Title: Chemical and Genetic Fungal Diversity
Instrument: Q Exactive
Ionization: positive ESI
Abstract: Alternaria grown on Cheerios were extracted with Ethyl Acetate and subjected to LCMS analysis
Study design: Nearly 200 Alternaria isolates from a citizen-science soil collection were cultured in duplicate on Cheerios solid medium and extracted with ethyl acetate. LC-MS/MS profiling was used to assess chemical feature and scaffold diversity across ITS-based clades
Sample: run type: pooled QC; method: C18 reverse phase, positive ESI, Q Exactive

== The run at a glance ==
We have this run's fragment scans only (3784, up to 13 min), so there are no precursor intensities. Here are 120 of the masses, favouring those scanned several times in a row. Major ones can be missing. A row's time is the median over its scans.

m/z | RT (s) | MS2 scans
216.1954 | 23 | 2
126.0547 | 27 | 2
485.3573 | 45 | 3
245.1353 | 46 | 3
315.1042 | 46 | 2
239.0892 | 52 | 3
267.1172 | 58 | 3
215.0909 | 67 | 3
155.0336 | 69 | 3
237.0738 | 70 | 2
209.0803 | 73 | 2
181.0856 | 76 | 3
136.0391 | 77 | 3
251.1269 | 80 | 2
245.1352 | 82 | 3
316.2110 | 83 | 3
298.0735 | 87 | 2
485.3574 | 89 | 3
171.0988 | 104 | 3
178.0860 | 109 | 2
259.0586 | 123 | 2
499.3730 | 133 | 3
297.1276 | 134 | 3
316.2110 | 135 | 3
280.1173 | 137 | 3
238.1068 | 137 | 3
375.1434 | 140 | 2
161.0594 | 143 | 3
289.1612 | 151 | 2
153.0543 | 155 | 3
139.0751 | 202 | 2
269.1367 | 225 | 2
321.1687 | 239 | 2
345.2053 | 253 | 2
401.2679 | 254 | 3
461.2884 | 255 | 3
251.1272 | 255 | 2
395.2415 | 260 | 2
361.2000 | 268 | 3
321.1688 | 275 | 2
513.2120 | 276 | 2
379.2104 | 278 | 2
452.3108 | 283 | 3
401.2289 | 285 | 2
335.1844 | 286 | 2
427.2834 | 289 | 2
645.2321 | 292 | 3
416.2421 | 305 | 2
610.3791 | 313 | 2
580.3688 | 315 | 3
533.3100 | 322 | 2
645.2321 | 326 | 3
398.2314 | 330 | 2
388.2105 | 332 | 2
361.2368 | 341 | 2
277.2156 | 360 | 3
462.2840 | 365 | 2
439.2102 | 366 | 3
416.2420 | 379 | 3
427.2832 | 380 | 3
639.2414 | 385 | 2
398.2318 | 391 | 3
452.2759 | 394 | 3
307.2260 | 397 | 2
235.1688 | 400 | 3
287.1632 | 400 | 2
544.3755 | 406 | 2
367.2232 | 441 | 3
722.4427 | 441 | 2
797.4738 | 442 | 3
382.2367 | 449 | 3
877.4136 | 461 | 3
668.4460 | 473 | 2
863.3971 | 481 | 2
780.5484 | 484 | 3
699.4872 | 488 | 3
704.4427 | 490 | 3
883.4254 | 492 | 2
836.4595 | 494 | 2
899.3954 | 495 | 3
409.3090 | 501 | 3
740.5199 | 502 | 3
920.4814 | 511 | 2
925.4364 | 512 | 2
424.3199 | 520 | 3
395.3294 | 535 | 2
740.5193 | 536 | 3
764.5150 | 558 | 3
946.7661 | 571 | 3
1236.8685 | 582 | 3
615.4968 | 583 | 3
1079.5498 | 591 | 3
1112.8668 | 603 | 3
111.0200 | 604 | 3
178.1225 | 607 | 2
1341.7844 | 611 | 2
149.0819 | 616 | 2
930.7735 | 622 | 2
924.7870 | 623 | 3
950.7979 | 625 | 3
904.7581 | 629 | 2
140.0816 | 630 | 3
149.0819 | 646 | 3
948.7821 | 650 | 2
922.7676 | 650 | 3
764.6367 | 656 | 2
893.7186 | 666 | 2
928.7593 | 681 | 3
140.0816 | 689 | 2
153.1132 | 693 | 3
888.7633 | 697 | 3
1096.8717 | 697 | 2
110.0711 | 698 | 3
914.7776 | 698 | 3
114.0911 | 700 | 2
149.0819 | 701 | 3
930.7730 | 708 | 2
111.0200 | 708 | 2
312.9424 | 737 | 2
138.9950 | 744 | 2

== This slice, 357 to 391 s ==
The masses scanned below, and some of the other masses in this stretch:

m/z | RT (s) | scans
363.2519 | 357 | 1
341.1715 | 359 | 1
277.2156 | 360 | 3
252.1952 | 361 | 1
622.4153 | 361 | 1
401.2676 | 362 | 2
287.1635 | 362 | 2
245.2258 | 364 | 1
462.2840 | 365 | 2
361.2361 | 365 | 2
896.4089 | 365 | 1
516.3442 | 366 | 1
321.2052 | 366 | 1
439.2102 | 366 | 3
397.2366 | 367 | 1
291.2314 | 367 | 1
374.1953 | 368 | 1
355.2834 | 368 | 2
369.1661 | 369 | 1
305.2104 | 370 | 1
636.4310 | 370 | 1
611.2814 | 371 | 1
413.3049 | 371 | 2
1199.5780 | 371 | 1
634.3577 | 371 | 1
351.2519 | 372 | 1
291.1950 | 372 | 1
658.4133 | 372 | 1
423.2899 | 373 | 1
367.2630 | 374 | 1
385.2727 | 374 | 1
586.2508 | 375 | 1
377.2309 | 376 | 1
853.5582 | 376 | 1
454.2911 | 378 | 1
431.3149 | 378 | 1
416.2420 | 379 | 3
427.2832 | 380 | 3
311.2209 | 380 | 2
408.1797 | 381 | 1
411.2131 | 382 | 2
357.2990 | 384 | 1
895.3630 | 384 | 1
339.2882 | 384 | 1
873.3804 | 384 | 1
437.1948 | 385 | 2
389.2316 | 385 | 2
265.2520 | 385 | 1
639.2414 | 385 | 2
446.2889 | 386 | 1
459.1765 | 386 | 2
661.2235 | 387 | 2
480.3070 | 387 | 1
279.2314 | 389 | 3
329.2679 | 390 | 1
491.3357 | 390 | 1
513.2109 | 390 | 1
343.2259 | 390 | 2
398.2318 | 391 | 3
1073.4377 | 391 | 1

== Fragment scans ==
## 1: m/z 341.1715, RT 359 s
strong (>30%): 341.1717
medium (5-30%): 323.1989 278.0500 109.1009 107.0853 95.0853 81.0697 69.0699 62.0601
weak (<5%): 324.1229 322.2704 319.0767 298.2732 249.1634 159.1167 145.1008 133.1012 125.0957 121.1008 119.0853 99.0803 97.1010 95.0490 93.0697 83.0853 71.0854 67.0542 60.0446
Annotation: C19H26NaO4+; most likely C19H26O4 as [M+Na]+. No structure assigned.
Fragment ions: 341.1717 precursor | 249.1634 C19H21+ | 159.1167 C12H15+ | 145.1008 C11H13+ | 133.1012 C10H13+ | 125.0957 C8H13O+ | 121.1008 C9H13+ | 119.0853 C9H11+ | 109.1009 C8H13+ | 107.0853 C8H11+ | 99.0803 C6H11O+ | 97.1010 C7H13+ | 95.0853 C7H11+ | 95.0490 C6H7O+ | 93.0697 C7H9+ | 83.0853 C6H11+ | 81.0697 C6H9+ | 71.0854 C5H11+ | 69.0699 C5H9+ | 67.0542 C5H7+

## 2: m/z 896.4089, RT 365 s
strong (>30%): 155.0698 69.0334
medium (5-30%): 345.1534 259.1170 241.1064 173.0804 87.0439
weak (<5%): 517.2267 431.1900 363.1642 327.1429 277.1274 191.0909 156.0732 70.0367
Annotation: Likely CC(O)CC(=O)OC(C)CC(=O)OC(C)CC(=O)OC(C)CC(=O)OC(C)CC(=O)OC(C)CC(=O)OC(C)CC(=O)OC(C)CC(=O)OC(C)CC(=O)OC(C)CC(=O)O (C40H62O21, [M+NH4]+). Likely class: Carboxylic acids and derivatives.
Possible structures for C40H62O21 [M+NH4]+ (probability): CC(O)CC(=O)OC(C)CC(=O)OC(C)CC(=O)OC(C)CC(=O)OC(C)CC(=O)OC(C)CC(=O)OC(C)CC(=O)OC(C)CC(=O)OC(C)CC(=O)OC(C)CC(=O)O: 74% | something else: 26%
Fragment ions: 345.1534 C16H25O8+ | 259.1170 C12H19O6+ | 241.1064 C12H17O5+ | 173.0804 C8H13O4+ | 155.0698 C8H11O3+ | 87.0439 C4H7O2+ | 69.0334 C4H5O+

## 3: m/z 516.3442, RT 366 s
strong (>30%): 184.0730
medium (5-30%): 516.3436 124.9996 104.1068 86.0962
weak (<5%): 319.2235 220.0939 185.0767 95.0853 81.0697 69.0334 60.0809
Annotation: Ion formula probably C27H51NO6P+.
Possible structures for C27H51NO6P [M]+ (probability): CIML B, CC1CCCCCCCCCCCCCC=CC(OP(=O)(O)OCC[N+](C)(C)C)C=CC=C(O)O1: 18% | something else: 82%
Fragment ions: 516.3436 precursor | 184.0730 C5H15NO4P+ | 124.9996 C2H6O4P+ | 104.1068 C5H14NO+ | 86.0962 C5H12N+ | 60.0809 C3H10N+

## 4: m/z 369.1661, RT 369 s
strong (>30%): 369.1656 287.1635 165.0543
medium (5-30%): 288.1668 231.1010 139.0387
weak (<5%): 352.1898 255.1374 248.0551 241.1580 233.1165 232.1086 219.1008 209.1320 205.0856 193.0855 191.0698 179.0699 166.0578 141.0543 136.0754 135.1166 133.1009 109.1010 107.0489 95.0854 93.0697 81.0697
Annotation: C20H26NaO5+; most likely C20H26O5 as [M+Na]+. No structure assigned.
Possible structures for C20H26O5 [M+Na]+ (probability): COc1cc(C2C(C)C=CC3CCCCC32)oc(=O)c1COC(C)=O (in silico): 9% | CC=CC=CCCCCC=Cc1cc(OC)c(COC(C)=O)c(=O)o1 (in silico): 3% | something else: 88%
Fragment ions: 369.1656 precursor | 287.1635 C18H23O3+ | 231.1010 C14H15O3+ | 205.0856 C12H13O3+ | 165.0543 C9H9O3+ | 139.0387 C7H7O3+ | 133.1009 C10H13+

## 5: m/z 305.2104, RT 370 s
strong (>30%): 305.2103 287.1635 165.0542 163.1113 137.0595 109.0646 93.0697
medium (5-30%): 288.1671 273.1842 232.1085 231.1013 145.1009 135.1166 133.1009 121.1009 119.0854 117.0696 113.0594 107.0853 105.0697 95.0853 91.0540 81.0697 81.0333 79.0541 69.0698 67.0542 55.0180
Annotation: The ion is C19H29O3+.
Fragment ions: 305.2103 precursor | 273.1842 C18H25O2+ | 165.0542 C9H9O3+ | 163.1113 C11H15O+ | 145.1009 C11H13+ | 137.0595 C8H9O2+ | 135.1166 C10H15+ | 133.1009 C10H13+ | 121.1009 C9H13+ | 119.0854 C9H11+ | 117.0696 C9H9+ | 113.0594 C6H9O2+ | 109.0646 C7H9O+ | 107.0853 C8H11+ | 105.0697 C8H9+ | 95.0853 C7H11+ | 93.0697 C7H9+ | 91.0540 C7H7+ | 81.0697 C6H9+ | 81.0333 C5H5O+ | 79.0541 C6H7+ | 69.0698 C5H9+ | 67.0542 C5H7+ | 55.0180 C3H3O+

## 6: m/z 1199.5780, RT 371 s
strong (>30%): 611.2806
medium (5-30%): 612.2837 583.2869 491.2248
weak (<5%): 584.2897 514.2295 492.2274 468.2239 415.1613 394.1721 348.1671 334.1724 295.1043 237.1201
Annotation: The ion is C66H80N8NaO12+. This ion alone may not settle the call. Some main peaks are unassigned, so the spectrum may be mixed.

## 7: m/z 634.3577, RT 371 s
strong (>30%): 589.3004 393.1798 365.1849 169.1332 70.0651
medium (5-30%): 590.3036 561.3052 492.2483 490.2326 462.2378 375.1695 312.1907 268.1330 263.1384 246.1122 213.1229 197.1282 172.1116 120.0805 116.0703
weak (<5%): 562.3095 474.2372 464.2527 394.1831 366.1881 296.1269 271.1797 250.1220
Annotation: Ion formula probably C35H48N5O6+.
Fragment ions: 589.3004 C33H41N4O6+ | 561.3052 C32H41N4O5+ | 492.2483 C28H34N3O5+ | 490.2326 C28H32N3O5+ | 462.2378 C27H32N3O4+ | 393.1798 C23H25N2O4+ | 375.1695 C23H23N2O3+ | 365.1849 C22H25N2O3+ | 312.1907 C15H26N3O4+ | 296.1269 C18H18NO3+ | 271.1797 C17H23N2O+ | 268.1330 C17H18NO2+ | 263.1384 C14H19N2O3+ | 246.1122 C14H16NO3+ | 213.1229 C10H17N2O3+ | 197.1282 C10H17N2O2+ | 172.1116 C12H14N+ | 169.1332 C9H17N2O+ | 120.0805 C8H10N+ | 116.0703 C5H10NO2+ | 70.0651 C4H8N+

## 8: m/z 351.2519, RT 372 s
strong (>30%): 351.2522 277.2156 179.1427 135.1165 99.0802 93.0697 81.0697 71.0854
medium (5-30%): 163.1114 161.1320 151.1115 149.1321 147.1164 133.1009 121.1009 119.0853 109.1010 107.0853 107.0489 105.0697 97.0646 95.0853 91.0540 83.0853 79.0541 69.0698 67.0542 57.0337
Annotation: The ion is C21H35O4+.
Fragment ions: 351.2522 precursor | 277.2156 C18H29O2+ | 179.1427 C12H19O+ | 163.1114 C11H15O+ | 161.1320 C12H17+ | 151.1115 C10H15O+ | 149.1321 C11H17+ | 147.1164 C11H15+ | 135.1165 C10H15+ | 133.1009 C10H13+ | 121.1009 C9H13+ | 119.0853 C9H11+ | 109.1010 C8H13+ | 107.0853 C8H11+ | 107.0489 C7H7O+ | 105.0697 C8H9+ | 99.0802 C6H11O+ | 97.0646 C6H9O+ | 95.0853 C7H11+ | 93.0697 C7H9+ | 91.0540 C7H7+ | 83.0853 C6H11+ | 81.0697 C6H9+ | 79.0541 C6H7+ | 71.0854 C5H11+ | 69.0698 C5H9+ | 67.0542 C5H7+ | 57.0337 C3H5O+

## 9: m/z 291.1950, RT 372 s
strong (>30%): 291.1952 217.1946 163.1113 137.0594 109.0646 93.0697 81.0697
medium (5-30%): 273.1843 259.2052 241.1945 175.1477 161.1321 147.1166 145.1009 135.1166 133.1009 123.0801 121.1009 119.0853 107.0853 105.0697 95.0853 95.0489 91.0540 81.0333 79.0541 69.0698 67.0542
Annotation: Tentatively the lipid FA 18:5;O (C18H26O3, [M+H]+).
Fragment ions: 291.1952 precursor | 273.1843 C18H25O2+ | 217.1946 C16H25+ | 175.1477 C13H19+ | 163.1113 C11H15O+ | 161.1321 C12H17+ | 147.1166 C11H15+ | 145.1009 C11H13+ | 137.0594 C8H9O2+ | 135.1166 C10H15+ | 133.1009 C10H13+ | 123.0801 C8H11O+ | 121.1009 C9H13+ | 119.0853 C9H11+ | 109.0646 C7H9O+ | 107.0853 C8H11+ | 105.0697 C8H9+ | 95.0853 C7H11+ | 95.0489 C6H7O+ | 93.0697 C7H9+ | 91.0540 C7H7+ | 81.0697 C6H9+ | 81.0333 C5H5O+ | 79.0541 C6H7+ | 69.0698 C5H9+ | 67.0542 C5H7+

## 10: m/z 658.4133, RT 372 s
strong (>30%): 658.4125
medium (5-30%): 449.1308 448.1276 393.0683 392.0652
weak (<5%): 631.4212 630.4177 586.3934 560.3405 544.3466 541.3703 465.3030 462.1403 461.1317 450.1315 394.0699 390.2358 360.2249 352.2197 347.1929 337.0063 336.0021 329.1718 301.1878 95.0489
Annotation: The ion is C33H57N5NaO7+. This ion alone may not settle the call.

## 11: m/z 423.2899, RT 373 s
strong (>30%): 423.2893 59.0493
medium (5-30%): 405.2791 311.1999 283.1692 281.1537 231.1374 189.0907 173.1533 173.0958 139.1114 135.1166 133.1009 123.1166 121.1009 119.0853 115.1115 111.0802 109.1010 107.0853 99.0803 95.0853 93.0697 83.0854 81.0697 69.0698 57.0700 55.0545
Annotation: Ion formula probably C28H39O3+.
Fragment ions: 423.2893 precursor | 405.2791 C28H37O2+ | 311.1999 C21H27O2+ | 283.1692 C19H23O2+ | 281.1537 C19H21O2+ | 231.1374 C15H19O2+ | 189.0907 C12H13O2+ | 173.1533 C10H21O2+ | 173.0958 C12H13O+ | 139.1114 C9H15O+ | 135.1166 C10H15+ | 133.1009 C10H13+ | 123.1166 C9H15+ | 121.1009 C9H13+ | 119.0853 C9H11+ | 115.1115 C7H15O+ | 111.0802 C7H11O+ | 109.1010 C8H13+ | 107.0853 C8H11+ | 99.0803 C6H11O+ | 95.0853 C7H11+ | 93.0697 C7H9+ | 83.0854 C6H11+ | 81.0697 C6H9+ | 69.0698 C5H9+ | 59.0493 C3H7O+ | 57.0700 C4H9+ | 55.0545 C4H7+

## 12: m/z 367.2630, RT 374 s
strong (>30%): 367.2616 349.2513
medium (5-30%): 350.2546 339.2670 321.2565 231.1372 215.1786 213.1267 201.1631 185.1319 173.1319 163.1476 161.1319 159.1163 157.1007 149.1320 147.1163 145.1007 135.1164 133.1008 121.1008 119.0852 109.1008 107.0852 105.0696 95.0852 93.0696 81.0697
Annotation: The ion is C25H35O2+. Likely class: Prenol lipids.
Fragment ions: 367.2616 precursor | 349.2513 C25H33O+ | 339.2670 C24H35O+ | 321.2565 C24H33+ | 231.1372 C15H19O2+ | 215.1786 C16H23+ | 213.1267 C15H17O+ | 201.1631 C15H21+ | 185.1319 C14H17+ | 173.1319 C13H17+ | 163.1476 C12H19+ | 161.1319 C12H17+ | 159.1163 C12H15+ | 157.1007 C12H13+ | 149.1320 C11H17+ | 147.1163 C11H15+ | 145.1007 C11H13+ | 135.1164 C10H15+ | 133.1008 C10H13+ | 121.1008 C9H13+ | 119.0852 C9H11+ | 109.1008 C8H13+ | 107.0852 C8H11+ | 105.0696 C8H9+ | 95.0852 C7H11+ | 93.0696 C7H9+ | 81.0697 C6H9+

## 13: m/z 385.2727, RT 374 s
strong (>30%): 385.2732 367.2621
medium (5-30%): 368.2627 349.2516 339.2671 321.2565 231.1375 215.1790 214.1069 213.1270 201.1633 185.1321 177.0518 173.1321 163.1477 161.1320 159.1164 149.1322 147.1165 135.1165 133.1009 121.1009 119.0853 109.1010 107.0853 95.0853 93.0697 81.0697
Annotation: The ion is C25H37O3+.
Fragment ions: 385.2732 precursor | 367.2621 C25H35O2+ | 349.2516 C25H33O+ | 339.2671 C24H35O+ | 321.2565 C24H33+ | 231.1375 C15H19O2+ | 215.1790 C16H23+ | 213.1270 C15H17O+ | 201.1633 C15H21+ | 185.1321 C14H17+ | 173.1321 C13H17+ | 163.1477 C12H19+ | 161.1320 C12H17+ | 159.1164 C12H15+ | 149.1322 C11H17+ | 147.1165 C11H15+ | 135.1165 C10H15+ | 133.1009 C10H13+ | 121.1009 C9H13+ | 119.0853 C9H11+ | 109.1010 C8H13+ | 107.0853 C8H11+ | 95.0853 C7H11+ | 93.0697 C7H9+ | 81.0697 C6H9+

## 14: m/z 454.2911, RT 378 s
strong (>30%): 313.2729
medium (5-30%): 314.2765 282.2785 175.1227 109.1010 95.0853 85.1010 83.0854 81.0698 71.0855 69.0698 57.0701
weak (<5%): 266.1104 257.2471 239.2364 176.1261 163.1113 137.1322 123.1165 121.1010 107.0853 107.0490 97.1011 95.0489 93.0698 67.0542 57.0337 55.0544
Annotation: Lipid: LPE 16:0 (C21H44NO7P, [M+H]+). Branching and the place of the chain on the backbone are not determined.
Fragment ions: 313.2729 C19H37O3+ | 282.2785 C18H36NO+ | 163.1113 C11H15O+ | 109.1010 C8H13+ | 95.0853 C7H11+ | 85.1010 C6H13+ | 83.0854 C6H11+ | 81.0698 C6H9+ | 71.0855 C5H11+ | 69.0698 C5H9+ | 67.0542 C5H7+ | 57.0701 C4H9+

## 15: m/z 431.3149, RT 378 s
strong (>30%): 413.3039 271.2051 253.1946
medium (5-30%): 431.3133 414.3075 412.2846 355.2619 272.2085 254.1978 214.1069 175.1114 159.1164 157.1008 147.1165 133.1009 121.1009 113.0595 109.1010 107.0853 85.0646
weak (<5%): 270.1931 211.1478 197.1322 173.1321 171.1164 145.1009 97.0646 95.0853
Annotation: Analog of diosgenin (CC1CCC2(OC1)OC1CC3C4CC=C5CC(O)CCC5(C)C4CCC3(C)C1C2C); mass difference +15.9949, +O. Ion C27H43O4+, neutral C27H42O4. The link is tentative.
Fragment ions: 431.3133 precursor | 271.2051 C19H27O+ | 253.1946 C19H25+ | 211.1478 C16H19+ | 197.1322 C15H17+ | 175.1114 C12H15O+ | 173.1321 C13H17+ | 171.1164 C13H15+ | 159.1164 C12H15+ | 157.1008 C12H13+ | 147.1165 C11H15+ | 145.1009 C11H13+ | 133.1009 C10H13+ | 121.1009 C9H13+ | 109.1010 C8H13+ | 107.0853 C8H11+ | 97.0646 C6H9O+ | 95.0853 C7H11+

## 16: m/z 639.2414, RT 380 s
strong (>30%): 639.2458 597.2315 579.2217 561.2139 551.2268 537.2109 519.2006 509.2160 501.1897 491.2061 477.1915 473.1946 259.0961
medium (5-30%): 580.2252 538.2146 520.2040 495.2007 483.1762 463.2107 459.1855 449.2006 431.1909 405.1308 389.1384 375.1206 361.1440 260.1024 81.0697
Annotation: C34H38O12, [M+H]+, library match (level 2). SMILES CC(=O)OC1(C)C(=O)C2=COC3(C=C2C(=C2C(=O)C(C)(OC(C)=O)C(=O)C4=COC5(CCCC(C)O5)CC42)C1=O)CCCC(C)O3.
Fragment ions: 639.2458 precursor | 597.2315 C32H37O11+ | 579.2217 C32H35O10+ | 551.2268 C31H35O9+ | 537.2109 C30H33O9+ | 519.2006 C30H31O8+ | 509.2160 C29H33O8+ | 501.1897 C30H29O7+ | 495.2007 C28H31O8+ | 491.2061 C29H31O7+ | 477.1915 C28H29O7+ | 473.1946 C29H29O6+ | 463.2107 C28H31O6+ | 459.1855 C21H31O11+ | 431.1909 C20H31O10+ | 389.1384 C24H21O5+ | 375.1206 C23H19O5+ | 361.1440 C23H21O4+ | 259.0961 C15H15O4+ | 81.0697 C6H9+

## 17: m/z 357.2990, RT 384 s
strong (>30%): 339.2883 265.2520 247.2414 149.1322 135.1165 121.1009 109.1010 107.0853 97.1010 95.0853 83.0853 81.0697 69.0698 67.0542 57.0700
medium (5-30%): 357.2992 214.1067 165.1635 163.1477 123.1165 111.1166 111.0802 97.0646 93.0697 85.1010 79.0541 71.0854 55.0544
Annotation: Lipid MG 18:1 (C21H40O4, [M+H]+), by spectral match. Double-bond position and branching are not determined. Compound class: monoacylglycerol.
Fragment ions: 357.2992 precursor | 339.2883 C21H39O3+ | 265.2520 C18H33O+ | 247.2414 C18H31+ | 165.1635 C12H21+ | 163.1477 C12H19+ | 149.1322 C11H17+ | 135.1165 C10H15+ | 123.1165 C9H15+ | 121.1009 C9H13+ | 111.1166 C8H15+ | 111.0802 C7H11O+ | 109.1010 C8H13+ | 107.0853 C8H11+ | 97.1010 C7H13+ | 97.0646 C6H9O+ | 95.0853 C7H11+ | 93.0697 C7H9+ | 85.1010 C6H13+ | 83.0853 C6H11+ | 81.0697 C6H9+ | 79.0541 C6H7+ | 71.0854 C5H11+ | 69.0698 C5H9+ | 67.0542 C5H7+ | 57.0700 C4H9+ | 55.0544 C4H7+

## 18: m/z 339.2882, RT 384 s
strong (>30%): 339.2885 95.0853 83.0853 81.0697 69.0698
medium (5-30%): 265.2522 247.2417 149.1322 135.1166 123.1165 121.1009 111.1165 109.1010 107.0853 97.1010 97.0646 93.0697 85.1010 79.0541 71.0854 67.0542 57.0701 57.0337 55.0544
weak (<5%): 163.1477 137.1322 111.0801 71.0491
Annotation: Appears at about the same time as scan 17, and together they fit one molecule, C21H40O4, as [M+H]+ there and [M+H-H2O]+ here. So this ion is probably C21H39O3+.
Fragment ions: 339.2885 precursor | 265.2522 C18H33O+ | 247.2417 C18H31+ | 163.1477 C12H19+ | 149.1322 C11H17+ | 137.1322 C10H17+ | 135.1166 C10H15+ | 123.1165 C9H15+ | 121.1009 C9H13+ | 111.1165 C8H15+ | 111.0801 C7H11O+ | 109.1010 C8H13+ | 107.0853 C8H11+ | 97.1010 C7H13+ | 97.0646 C6H9O+ | 95.0853 C7H11+ | 93.0697 C7H9+ | 85.1010 C6H13+ | 83.0853 C6H11+ | 81.0697 C6H9+ | 79.0541 C6H7+ | 71.0854 C5H11+ | 71.0491 C4H7O+ | 69.0698 C5H9+ | 67.0542 C5H7+ | 57.0701 C4H9+ | 57.0337 C3H5O+ | 55.0544 C4H7+

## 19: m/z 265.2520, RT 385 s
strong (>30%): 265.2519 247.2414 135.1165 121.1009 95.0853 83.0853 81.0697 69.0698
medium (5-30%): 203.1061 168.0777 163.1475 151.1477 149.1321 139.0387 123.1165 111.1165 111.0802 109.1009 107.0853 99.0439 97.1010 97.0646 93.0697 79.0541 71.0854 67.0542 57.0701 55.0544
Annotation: The ion is C18H33O+. Likely class: Fatty Acyls.
Fragment ions: 265.2519 precursor | 247.2414 C18H31+ | 163.1475 C12H19+ | 151.1477 C11H19+ | 149.1321 C11H17+ | 135.1165 C10H15+ | 123.1165 C9H15+ | 121.1009 C9H13+ | 111.1165 C8H15+ | 111.0802 C7H11O+ | 109.1009 C8H13+ | 107.0853 C8H11+ | 97.1010 C7H13+ | 97.0646 C6H9O+ | 95.0853 C7H11+ | 93.0697 C7H9+ | 83.0853 C6H11+ | 81.0697 C6H9+ | 79.0541 C6H7+ | 71.0854 C5H11+ | 69.0698 C5H9+ | 67.0542 C5H7+ | 57.0701 C4H9+ | 55.0544 C4H7+

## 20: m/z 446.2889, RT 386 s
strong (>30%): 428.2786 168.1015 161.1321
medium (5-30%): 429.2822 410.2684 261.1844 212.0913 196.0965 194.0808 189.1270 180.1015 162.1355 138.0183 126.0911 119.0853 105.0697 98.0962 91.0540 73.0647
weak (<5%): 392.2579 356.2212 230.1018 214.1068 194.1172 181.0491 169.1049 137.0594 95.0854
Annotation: The ion is C26H40NO5+.
Fragment ions: 428.2786 C26H38NO4+ | 410.2684 C26H36NO3+ | 261.1844 C17H25O2+ | 214.1068 C10H16NO4+ | 212.0913 C10H14NO4+ | 196.0965 C10H14NO3+ | 194.1172 C11H16NO2+ | 194.0808 C10H12NO3+ | 189.1270 C13H17O+ | 180.1015 C10H14NO2+ | 168.1015 C9H14NO2+ | 161.1321 C12H17+ | 138.0183 C6H4NO3+ | 137.0594 C8H9O2+ | 126.0911 C7H12NO+ | 119.0853 C9H11+ | 105.0697 C8H9+ | 98.0962 C6H12N+ | 91.0540 C7H7+ | 73.0647 C4H9O+

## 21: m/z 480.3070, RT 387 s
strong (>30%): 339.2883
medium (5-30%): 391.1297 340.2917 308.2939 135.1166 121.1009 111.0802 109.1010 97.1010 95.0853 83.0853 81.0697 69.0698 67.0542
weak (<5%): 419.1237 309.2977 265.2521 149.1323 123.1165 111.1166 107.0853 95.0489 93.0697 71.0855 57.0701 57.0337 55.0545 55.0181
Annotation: [M+H]+ of LPE 18:1, C23H46NO7P (rule-based lipid annotation). Double-bond position and branching are not determined.
Fragment ions: 339.2883 C21H39O3+ | 308.2939 C20H38NO+ | 135.1166 C10H15+ | 121.1009 C9H13+ | 111.0802 C7H11O+ | 109.1010 C8H13+ | 97.1010 C7H13+ | 95.0853 C7H11+ | 95.0489 C6H7O+ | 83.0853 C6H11+ | 81.0697 C6H9+ | 69.0698 C5H9+ | 67.0542 C5H7+ | 57.0701 C4H9+ | 57.0337 C3H5O+ | 55.0545 C4H7+

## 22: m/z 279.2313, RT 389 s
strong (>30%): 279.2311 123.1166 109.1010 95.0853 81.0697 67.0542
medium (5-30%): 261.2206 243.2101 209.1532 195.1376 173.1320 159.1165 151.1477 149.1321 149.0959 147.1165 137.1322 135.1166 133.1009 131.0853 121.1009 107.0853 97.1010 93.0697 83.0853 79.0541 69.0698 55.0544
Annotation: The ion is C18H31O2+. Likely class: Fatty Acyls.
Fragment ions: 279.2311 precursor | 261.2206 C18H29O+ | 243.2101 C18H27+ | 209.1532 C13H21O2+ | 195.1376 C12H19O2+ | 151.1477 C11H19+ | 149.1321 C11H17+ | 149.0959 C10H13O+ | 147.1165 C11H15+ | 137.1322 C10H17+ | 135.1166 C10H15+ | 133.1009 C10H13+ | 131.0853 C10H11+ | 123.1166 C9H15+ | 121.1009 C9H13+ | 109.1010 C8H13+ | 107.0853 C8H11+ | 97.1010 C7H13+ | 95.0853 C7H11+ | 93.0697 C7H9+ | 83.0853 C6H11+ | 81.0697 C6H9+ | 79.0541 C6H7+ | 69.0698 C5H9+ | 67.0542 C5H7+ | 55.0544 C4H7+

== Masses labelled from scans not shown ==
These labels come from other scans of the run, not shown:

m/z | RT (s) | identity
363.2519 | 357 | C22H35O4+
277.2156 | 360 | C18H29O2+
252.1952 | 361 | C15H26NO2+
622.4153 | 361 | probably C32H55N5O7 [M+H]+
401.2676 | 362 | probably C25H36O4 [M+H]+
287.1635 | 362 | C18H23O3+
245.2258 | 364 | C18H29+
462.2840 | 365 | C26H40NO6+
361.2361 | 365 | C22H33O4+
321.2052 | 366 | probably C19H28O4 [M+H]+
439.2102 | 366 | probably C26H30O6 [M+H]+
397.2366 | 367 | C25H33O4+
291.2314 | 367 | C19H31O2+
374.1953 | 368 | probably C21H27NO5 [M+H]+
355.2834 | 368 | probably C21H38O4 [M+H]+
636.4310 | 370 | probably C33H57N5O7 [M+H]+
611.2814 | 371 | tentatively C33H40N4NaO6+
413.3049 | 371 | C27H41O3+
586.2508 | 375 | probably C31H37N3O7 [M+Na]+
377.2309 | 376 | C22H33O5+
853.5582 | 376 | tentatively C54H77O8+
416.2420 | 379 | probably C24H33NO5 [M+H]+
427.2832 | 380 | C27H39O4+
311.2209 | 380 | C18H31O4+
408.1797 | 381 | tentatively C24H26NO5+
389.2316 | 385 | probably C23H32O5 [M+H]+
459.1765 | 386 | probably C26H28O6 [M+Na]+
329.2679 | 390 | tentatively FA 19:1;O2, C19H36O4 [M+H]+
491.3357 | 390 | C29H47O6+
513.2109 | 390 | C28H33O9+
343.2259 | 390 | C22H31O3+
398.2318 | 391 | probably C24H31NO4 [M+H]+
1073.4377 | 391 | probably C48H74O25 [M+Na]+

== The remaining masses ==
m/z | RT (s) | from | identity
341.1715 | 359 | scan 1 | probably C19H26O4 [M+Na]+
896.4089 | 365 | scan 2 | likely CC(O)CC(=O)OC(C)CC(=O)OC(C)CC(=O)OC(C)CC(=O)OC(C)CC(=O)OC(C)CC(=O)OC(C)CC(=O)OC(C)CC(=O)OC(C)CC(=O)OC(C)CC(=O)O, C40H62O21 [M+NH4]+
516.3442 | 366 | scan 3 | tentatively C27H51NO6P+
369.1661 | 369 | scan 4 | probably C20H26O5 [M+Na]+
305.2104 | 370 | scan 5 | C19H29O3+
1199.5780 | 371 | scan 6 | probably C66H80N8NaO12+ (the spectrum may be mixed)
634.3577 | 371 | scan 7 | tentatively C35H48N5O6+
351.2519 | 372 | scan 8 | C21H35O4+
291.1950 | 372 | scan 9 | tentatively FA 18:5;O, C18H26O3 [M+H]+
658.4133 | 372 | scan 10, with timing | probably [M+Na]+ of the molecule that gives 636.4310 (C33H57N5O7)
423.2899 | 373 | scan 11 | tentatively C28H39O3+
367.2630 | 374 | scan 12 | C25H35O2+
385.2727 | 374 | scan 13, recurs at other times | C25H37O3+ (perhaps background, or a peak's tail)
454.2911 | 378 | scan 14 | LPE 16:0, C21H44NO7P [M+H]+
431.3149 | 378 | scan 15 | C27H43O4+
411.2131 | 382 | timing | probably [M+Na]+ of the molecule that gives 389.2316 (C23H32O5)
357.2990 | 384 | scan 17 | putatively MG 18:1, C21H40O4 [M+H]+
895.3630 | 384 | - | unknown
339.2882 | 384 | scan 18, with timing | probably [M+H-H2O]+ of the molecule that gives 357.2990 (putatively MG 18:1)
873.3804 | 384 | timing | probably [2M+H]+ of the molecule that gives 459.1765 (C26H28O6)
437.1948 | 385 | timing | probably [M+H]+ of the molecule that gives 459.1765 (C26H28O6)
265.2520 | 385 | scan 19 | C18H33O+
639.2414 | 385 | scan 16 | putatively CC(=O)OC1(C)C(=O)C2=COC3(C=C2C(=C2C(=O)C(C)(OC(C)=O)C(=O)C4=COC5(CCCC(C)O5)CC42)C1=O)CCCC(C)O3, C34H38O12 [M+H]+
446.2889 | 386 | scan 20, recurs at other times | C26H40NO5+ (perhaps background, or a peak's tail)
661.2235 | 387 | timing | probably [M+Na]+ of the molecule that gives 639.2414 (C34H38O12)
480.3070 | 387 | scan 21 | LPE 18:1, C23H46NO7P [M+H]+
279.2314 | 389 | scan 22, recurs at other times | C18H31O2+ (perhaps background, or a peak's tail)

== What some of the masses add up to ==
- At 370 s, 2 masses probably come from one molecule, C33H57N5O7: 636.4310 [M+H]+ and 658.4133 [M+Na]+.
- At 384 s, 2 masses probably come from one molecule, putatively MG 18:1 (C21H40O4): 357.2990 [M+H]+ and 339.2882 [M+H-H2O]+.
- At 385 s, 2 masses probably come from one molecule, C23H32O5: 389.2316 [M+H]+ and 411.2131 [M+Na]+.
- At 385 s, 2 masses probably come from one molecule, putatively CC(=O)OC1(C)C(=O)C2=COC3(C=C2C(=C2C(=O)C(C)(OC(C)=O)C(=O)C4=COC5(CCCC(C)O5)CC42)C1=O)CCCC(C)O3 (C34H38O12): 639.2414 [M+H]+ and 661.2235 [M+Na]+.
- At 386 s, 3 masses probably come from one molecule, C26H28O6: 459.1765 [M+Na]+, 437.1948 [M+H]+ and 873.3804 [2M+H]+.